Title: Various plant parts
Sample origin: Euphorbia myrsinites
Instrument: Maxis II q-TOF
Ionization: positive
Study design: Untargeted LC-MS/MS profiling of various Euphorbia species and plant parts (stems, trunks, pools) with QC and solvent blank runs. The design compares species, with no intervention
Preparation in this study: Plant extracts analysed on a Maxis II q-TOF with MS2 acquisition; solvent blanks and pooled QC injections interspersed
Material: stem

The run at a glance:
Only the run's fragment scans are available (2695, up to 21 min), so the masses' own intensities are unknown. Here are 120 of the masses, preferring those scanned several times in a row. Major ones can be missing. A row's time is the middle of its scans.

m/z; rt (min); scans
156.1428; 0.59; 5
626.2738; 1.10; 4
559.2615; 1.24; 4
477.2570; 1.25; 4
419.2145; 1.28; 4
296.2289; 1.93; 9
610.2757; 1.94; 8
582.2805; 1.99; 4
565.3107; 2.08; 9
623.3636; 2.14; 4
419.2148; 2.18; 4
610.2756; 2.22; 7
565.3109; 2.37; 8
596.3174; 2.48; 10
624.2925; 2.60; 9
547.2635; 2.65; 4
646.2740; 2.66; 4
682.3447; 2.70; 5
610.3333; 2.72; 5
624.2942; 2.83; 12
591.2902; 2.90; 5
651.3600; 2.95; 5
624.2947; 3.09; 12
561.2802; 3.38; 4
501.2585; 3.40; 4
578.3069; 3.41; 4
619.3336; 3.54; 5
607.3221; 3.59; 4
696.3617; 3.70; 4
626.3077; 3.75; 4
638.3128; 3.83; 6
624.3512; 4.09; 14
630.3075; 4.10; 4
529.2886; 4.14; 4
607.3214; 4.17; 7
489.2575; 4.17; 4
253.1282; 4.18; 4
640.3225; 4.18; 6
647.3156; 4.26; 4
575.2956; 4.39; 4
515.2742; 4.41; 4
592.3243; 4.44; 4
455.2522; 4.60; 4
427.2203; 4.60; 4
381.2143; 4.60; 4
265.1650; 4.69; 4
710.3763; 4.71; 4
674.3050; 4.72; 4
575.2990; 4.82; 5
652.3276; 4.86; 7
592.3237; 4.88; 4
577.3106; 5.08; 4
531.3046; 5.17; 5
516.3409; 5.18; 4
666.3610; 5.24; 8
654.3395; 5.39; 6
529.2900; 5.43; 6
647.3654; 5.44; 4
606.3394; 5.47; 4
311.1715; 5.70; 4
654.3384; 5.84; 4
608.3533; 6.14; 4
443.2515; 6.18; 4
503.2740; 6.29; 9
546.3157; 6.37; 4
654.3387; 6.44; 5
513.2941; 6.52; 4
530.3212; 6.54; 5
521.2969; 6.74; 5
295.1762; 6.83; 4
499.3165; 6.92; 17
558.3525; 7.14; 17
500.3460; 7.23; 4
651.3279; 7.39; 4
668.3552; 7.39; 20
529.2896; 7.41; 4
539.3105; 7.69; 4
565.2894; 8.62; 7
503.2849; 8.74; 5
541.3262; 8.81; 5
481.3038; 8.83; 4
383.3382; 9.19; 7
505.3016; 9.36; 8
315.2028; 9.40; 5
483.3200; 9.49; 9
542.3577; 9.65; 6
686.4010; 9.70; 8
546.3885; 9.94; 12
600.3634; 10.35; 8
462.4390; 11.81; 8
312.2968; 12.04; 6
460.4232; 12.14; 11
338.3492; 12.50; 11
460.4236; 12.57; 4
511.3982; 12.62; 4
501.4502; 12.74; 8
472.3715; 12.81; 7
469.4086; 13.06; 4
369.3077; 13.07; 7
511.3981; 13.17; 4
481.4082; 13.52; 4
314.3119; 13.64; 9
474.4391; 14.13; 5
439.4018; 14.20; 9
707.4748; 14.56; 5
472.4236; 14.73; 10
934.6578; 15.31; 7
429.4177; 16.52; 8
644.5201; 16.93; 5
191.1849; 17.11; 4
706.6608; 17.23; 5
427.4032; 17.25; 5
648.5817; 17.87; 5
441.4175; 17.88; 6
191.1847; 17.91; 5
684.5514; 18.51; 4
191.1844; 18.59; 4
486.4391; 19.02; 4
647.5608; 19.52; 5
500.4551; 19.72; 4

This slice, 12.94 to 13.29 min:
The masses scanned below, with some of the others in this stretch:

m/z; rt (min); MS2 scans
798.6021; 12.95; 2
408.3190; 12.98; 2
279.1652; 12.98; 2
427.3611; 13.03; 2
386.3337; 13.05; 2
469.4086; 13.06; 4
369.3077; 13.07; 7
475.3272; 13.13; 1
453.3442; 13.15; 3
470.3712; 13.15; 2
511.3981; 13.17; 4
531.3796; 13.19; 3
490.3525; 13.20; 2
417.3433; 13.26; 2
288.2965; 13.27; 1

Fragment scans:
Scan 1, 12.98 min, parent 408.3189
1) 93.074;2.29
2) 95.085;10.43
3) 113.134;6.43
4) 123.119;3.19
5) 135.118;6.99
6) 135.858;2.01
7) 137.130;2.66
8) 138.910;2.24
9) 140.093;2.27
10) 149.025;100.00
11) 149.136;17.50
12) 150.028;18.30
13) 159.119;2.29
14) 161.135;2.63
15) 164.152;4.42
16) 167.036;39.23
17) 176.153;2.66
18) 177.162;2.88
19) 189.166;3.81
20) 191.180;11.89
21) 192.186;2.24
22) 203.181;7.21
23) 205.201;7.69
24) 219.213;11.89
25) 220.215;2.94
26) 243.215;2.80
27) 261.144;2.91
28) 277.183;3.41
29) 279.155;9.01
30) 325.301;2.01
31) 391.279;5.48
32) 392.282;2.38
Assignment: Fragments with one fitting formula: 135.118 C10H15+, 113.134 C8H17+.

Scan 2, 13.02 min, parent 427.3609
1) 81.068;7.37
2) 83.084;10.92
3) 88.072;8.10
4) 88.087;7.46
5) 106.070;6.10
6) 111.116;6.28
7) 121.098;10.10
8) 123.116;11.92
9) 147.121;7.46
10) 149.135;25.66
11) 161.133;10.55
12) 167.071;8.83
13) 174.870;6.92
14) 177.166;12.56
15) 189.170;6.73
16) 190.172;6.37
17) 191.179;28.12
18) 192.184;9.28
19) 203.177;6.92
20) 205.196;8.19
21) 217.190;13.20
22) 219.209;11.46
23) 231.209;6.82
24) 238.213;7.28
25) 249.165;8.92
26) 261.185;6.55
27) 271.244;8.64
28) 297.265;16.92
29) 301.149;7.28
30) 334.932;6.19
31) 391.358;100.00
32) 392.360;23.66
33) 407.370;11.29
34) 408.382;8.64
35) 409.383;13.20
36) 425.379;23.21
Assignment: Ion formula C29H47O2+; adduct and structure open. This scan alone may not settle the call.

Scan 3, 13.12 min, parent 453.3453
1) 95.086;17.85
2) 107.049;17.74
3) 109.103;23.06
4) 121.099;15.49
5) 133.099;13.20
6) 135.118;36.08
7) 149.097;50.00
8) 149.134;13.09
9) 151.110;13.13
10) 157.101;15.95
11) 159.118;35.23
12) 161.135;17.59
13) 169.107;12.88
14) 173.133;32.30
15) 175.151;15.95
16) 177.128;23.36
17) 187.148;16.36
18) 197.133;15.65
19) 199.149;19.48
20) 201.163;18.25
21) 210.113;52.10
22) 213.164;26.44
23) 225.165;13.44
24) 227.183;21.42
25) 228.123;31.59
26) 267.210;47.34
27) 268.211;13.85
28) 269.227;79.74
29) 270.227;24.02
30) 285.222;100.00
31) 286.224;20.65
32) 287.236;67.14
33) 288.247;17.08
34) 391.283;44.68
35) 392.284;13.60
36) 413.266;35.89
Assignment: Fragments with one fitting formula: 149.134 C11H17+, 135.118 C10H15+, 95.086 C7H11+. Candidate ion formulas, none certain: C29H45N2O2+, score 0.13.

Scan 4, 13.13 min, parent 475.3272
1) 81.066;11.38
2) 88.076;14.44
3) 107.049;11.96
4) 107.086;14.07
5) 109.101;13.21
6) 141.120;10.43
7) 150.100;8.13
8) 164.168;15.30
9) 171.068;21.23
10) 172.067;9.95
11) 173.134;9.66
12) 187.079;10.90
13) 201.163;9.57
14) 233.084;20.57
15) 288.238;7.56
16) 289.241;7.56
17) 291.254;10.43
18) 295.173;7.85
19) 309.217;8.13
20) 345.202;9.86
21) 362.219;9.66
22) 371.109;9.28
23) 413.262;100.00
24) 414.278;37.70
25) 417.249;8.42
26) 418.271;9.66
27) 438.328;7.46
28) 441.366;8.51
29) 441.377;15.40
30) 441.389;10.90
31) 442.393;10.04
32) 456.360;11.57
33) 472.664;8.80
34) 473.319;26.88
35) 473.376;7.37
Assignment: Fragments with one fitting formula: 107.086 C8H11+, 88.076 C4H10NO+.

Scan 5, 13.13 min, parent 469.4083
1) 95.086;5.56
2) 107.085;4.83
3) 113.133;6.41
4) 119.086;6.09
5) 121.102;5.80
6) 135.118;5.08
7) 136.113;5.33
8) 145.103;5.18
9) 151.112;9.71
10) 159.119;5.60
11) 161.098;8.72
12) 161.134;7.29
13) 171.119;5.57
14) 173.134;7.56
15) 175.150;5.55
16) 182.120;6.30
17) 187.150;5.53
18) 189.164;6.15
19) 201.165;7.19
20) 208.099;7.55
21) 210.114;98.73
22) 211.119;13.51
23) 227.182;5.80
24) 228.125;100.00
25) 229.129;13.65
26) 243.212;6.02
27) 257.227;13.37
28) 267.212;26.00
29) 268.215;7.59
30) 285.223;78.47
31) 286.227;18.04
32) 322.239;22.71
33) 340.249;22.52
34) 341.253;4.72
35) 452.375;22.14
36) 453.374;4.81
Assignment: Tentative composition C32H53O2+. Another ion of the same compound would help confirm this. Some main peaks are unassigned, so the spectrum may be mixed.

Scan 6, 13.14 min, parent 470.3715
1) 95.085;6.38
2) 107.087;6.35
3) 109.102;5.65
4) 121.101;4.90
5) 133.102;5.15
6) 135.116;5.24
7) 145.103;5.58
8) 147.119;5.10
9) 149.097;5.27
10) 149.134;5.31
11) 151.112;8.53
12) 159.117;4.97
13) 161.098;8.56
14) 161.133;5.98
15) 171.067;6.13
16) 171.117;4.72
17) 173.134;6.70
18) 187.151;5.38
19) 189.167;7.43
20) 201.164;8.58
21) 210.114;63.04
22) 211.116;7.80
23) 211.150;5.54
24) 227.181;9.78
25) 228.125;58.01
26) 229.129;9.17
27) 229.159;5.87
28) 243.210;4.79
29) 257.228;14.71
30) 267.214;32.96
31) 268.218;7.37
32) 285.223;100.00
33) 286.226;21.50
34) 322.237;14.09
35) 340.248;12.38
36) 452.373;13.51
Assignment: Tentative composition C31H49O3+. What was isolated is the M+1 isotope of that ion.

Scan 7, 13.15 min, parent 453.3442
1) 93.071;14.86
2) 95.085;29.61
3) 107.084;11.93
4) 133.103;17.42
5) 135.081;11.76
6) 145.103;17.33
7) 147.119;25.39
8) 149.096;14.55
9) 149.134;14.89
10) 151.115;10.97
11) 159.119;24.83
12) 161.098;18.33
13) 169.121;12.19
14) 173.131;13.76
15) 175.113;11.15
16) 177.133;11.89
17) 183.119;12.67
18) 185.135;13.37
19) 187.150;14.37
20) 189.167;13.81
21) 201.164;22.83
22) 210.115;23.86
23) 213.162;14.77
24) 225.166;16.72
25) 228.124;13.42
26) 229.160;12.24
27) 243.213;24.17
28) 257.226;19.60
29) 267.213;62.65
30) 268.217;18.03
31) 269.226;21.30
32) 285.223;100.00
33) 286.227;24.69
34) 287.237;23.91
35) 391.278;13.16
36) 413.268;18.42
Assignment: Fragments with one fitting formula: 149.134 C11H17+, 93.071 C7H9+.

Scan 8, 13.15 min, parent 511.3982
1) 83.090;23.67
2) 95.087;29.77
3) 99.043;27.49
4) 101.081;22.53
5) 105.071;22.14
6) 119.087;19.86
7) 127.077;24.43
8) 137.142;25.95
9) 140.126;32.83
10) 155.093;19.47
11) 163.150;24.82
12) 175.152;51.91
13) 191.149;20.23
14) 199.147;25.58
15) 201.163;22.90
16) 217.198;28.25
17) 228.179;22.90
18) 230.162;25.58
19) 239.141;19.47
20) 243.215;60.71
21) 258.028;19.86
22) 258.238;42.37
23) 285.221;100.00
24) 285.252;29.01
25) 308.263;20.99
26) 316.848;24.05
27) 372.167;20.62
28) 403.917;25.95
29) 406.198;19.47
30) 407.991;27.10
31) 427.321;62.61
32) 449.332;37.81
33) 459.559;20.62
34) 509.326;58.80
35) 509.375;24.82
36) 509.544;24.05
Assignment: Fragments with one fitting formula: 163.150 C12H19+, 95.087 C7H11+.

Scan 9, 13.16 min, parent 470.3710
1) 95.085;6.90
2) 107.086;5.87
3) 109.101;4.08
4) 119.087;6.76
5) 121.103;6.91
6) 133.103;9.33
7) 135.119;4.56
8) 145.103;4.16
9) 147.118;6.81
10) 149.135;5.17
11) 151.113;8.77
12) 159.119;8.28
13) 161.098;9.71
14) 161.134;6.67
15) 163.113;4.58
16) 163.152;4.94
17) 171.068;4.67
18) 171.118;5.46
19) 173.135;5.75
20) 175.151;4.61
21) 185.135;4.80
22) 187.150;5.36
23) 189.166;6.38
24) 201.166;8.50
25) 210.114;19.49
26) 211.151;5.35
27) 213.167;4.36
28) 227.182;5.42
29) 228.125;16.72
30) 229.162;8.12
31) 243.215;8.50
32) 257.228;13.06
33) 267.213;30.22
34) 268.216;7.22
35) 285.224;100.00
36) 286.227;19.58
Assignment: Tentative composition C31H49O3+. What was isolated is the M+1 isotope of that ion. (p = 0.53)

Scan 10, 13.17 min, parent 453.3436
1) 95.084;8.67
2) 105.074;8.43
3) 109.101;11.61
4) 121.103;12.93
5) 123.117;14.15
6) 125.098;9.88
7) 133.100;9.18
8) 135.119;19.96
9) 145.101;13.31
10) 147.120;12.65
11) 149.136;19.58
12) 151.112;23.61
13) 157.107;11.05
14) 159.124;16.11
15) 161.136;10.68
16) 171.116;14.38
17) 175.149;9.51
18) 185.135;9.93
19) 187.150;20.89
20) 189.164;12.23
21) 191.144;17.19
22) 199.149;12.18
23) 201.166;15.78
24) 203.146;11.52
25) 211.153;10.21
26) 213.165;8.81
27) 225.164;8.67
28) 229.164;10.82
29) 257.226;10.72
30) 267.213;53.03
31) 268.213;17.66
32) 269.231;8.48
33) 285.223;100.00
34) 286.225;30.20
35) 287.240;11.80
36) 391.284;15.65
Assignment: Tentative composition C24H45N4O4+. The call may need more than this one scan.

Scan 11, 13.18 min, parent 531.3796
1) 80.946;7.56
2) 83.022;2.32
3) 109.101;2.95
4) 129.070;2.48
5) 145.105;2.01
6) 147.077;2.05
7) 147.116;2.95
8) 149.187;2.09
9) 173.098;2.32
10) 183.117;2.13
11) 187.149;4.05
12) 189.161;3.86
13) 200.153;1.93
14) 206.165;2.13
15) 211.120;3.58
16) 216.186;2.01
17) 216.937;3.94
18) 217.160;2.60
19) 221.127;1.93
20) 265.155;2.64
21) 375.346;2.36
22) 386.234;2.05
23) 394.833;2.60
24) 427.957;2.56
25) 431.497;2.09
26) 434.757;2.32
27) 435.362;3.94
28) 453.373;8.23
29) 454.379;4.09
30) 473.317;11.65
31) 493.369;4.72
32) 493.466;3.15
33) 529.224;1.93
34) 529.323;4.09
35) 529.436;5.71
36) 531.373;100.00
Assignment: Fragments with one fitting formula: 129.070 C10H9+.

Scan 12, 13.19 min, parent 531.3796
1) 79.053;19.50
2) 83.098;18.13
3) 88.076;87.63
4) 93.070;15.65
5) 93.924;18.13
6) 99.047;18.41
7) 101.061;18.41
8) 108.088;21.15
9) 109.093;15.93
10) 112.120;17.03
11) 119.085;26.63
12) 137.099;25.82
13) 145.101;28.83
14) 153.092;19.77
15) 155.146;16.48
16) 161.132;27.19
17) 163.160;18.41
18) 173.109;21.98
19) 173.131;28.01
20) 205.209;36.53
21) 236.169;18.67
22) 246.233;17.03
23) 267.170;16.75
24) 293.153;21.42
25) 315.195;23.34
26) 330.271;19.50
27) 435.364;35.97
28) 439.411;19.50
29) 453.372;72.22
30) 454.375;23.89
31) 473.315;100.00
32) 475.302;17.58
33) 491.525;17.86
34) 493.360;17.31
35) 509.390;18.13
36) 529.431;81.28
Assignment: Fragments with one fitting formula: 93.070 C7H9+, 88.076 C4H10NO+.

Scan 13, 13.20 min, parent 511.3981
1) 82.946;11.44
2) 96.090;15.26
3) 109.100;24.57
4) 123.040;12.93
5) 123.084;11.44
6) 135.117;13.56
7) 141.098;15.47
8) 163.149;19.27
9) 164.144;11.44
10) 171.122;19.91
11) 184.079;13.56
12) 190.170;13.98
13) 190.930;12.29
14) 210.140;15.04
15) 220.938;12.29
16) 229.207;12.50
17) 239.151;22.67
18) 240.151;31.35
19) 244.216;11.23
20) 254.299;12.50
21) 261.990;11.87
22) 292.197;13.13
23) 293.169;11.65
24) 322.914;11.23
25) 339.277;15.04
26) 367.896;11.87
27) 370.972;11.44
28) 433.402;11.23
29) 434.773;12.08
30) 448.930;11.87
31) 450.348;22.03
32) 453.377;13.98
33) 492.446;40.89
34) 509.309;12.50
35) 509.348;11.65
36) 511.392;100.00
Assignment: Fragments with one fitting formula: 164.144 C11H18N+, 163.149 C12H19+, 135.117 C10H15+.

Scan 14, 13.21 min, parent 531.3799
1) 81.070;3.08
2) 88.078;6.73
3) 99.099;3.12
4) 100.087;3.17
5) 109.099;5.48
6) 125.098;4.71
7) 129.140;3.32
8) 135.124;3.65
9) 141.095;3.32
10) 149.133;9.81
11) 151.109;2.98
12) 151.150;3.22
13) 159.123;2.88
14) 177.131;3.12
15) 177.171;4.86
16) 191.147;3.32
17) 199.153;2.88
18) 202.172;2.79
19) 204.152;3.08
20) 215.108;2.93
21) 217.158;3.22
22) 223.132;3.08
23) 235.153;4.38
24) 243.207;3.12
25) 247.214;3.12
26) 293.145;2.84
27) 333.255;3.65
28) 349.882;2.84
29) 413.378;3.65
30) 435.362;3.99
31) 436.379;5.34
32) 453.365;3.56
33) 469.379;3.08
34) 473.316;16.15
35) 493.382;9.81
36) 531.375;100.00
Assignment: Fragments with one fitting formula: 149.133 C11H17+, 129.140 C7H17N2+.

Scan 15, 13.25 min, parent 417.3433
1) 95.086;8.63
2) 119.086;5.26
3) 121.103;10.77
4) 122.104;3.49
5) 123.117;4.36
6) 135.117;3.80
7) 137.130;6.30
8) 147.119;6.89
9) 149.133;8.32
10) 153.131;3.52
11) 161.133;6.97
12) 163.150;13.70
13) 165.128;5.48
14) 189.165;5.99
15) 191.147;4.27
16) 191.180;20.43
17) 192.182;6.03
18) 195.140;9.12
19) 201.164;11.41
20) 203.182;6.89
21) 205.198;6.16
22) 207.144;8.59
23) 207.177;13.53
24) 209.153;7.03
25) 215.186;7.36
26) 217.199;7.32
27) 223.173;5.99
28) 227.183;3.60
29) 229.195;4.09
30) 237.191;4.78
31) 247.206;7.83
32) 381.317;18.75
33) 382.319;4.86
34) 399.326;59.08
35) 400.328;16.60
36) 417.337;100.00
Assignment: Fragments with one fitting formula: 163.150 C12H19+, 149.133 C11H17+, 121.103 C9H13+.

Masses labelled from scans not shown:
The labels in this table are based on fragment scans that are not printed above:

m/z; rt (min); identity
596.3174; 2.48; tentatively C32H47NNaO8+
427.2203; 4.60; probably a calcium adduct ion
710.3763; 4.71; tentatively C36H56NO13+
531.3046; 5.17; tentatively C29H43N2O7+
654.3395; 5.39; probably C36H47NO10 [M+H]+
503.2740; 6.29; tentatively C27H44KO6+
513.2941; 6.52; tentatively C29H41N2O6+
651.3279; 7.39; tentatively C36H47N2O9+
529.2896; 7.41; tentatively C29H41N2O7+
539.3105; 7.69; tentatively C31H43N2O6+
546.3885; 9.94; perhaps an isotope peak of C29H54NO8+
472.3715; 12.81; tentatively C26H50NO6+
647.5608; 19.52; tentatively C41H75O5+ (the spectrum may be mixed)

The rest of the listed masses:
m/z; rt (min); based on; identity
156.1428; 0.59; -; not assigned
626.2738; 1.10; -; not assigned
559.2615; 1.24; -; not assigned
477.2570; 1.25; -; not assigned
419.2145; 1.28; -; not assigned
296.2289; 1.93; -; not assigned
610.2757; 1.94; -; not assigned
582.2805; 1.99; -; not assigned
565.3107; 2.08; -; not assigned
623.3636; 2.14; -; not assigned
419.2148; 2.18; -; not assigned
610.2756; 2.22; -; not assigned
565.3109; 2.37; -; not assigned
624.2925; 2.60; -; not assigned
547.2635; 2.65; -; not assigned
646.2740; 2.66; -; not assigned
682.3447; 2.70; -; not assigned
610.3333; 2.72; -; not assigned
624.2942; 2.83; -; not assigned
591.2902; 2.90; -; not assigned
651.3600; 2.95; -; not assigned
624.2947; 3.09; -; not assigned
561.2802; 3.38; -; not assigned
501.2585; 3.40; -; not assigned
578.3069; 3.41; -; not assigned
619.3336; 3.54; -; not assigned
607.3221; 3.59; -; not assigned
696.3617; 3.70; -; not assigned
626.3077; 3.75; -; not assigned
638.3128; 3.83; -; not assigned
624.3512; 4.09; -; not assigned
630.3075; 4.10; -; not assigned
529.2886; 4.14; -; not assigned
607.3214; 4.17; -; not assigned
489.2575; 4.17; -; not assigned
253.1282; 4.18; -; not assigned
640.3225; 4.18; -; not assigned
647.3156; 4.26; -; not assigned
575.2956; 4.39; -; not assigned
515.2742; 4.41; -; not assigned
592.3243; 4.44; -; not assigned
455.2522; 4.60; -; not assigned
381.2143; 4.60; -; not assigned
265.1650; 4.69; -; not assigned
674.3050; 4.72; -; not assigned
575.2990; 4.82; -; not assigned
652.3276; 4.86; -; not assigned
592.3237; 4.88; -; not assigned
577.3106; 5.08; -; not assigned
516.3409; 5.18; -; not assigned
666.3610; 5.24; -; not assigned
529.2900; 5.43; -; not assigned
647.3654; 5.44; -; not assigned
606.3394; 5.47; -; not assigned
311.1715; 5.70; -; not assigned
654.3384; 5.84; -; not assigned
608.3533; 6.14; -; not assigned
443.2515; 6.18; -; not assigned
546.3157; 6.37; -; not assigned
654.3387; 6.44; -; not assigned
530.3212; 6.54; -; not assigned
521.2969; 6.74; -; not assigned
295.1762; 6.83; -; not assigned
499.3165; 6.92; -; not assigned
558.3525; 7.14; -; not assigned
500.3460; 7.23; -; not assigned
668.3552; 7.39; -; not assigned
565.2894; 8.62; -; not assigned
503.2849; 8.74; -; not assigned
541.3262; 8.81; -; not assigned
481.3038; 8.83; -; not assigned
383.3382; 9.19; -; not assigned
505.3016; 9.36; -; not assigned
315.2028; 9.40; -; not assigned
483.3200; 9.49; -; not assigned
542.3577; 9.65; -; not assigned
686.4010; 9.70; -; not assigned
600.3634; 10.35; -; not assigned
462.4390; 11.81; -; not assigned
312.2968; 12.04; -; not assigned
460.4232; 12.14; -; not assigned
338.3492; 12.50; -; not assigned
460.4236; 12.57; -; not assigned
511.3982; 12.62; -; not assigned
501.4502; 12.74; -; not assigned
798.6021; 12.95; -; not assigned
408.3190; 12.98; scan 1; not assigned
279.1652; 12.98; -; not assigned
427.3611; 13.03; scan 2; probably C29H47O2+
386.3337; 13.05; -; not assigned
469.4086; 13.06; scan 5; tentatively C32H53O2+ (the spectrum may be mixed)
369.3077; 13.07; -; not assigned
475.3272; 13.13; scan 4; not assigned
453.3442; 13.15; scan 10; tentatively C24H45N4O4+
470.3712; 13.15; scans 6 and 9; perhaps an isotope peak of C31H49O3+
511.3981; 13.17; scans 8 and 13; not assigned
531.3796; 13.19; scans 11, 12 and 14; not assigned
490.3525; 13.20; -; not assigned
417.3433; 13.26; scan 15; not assigned
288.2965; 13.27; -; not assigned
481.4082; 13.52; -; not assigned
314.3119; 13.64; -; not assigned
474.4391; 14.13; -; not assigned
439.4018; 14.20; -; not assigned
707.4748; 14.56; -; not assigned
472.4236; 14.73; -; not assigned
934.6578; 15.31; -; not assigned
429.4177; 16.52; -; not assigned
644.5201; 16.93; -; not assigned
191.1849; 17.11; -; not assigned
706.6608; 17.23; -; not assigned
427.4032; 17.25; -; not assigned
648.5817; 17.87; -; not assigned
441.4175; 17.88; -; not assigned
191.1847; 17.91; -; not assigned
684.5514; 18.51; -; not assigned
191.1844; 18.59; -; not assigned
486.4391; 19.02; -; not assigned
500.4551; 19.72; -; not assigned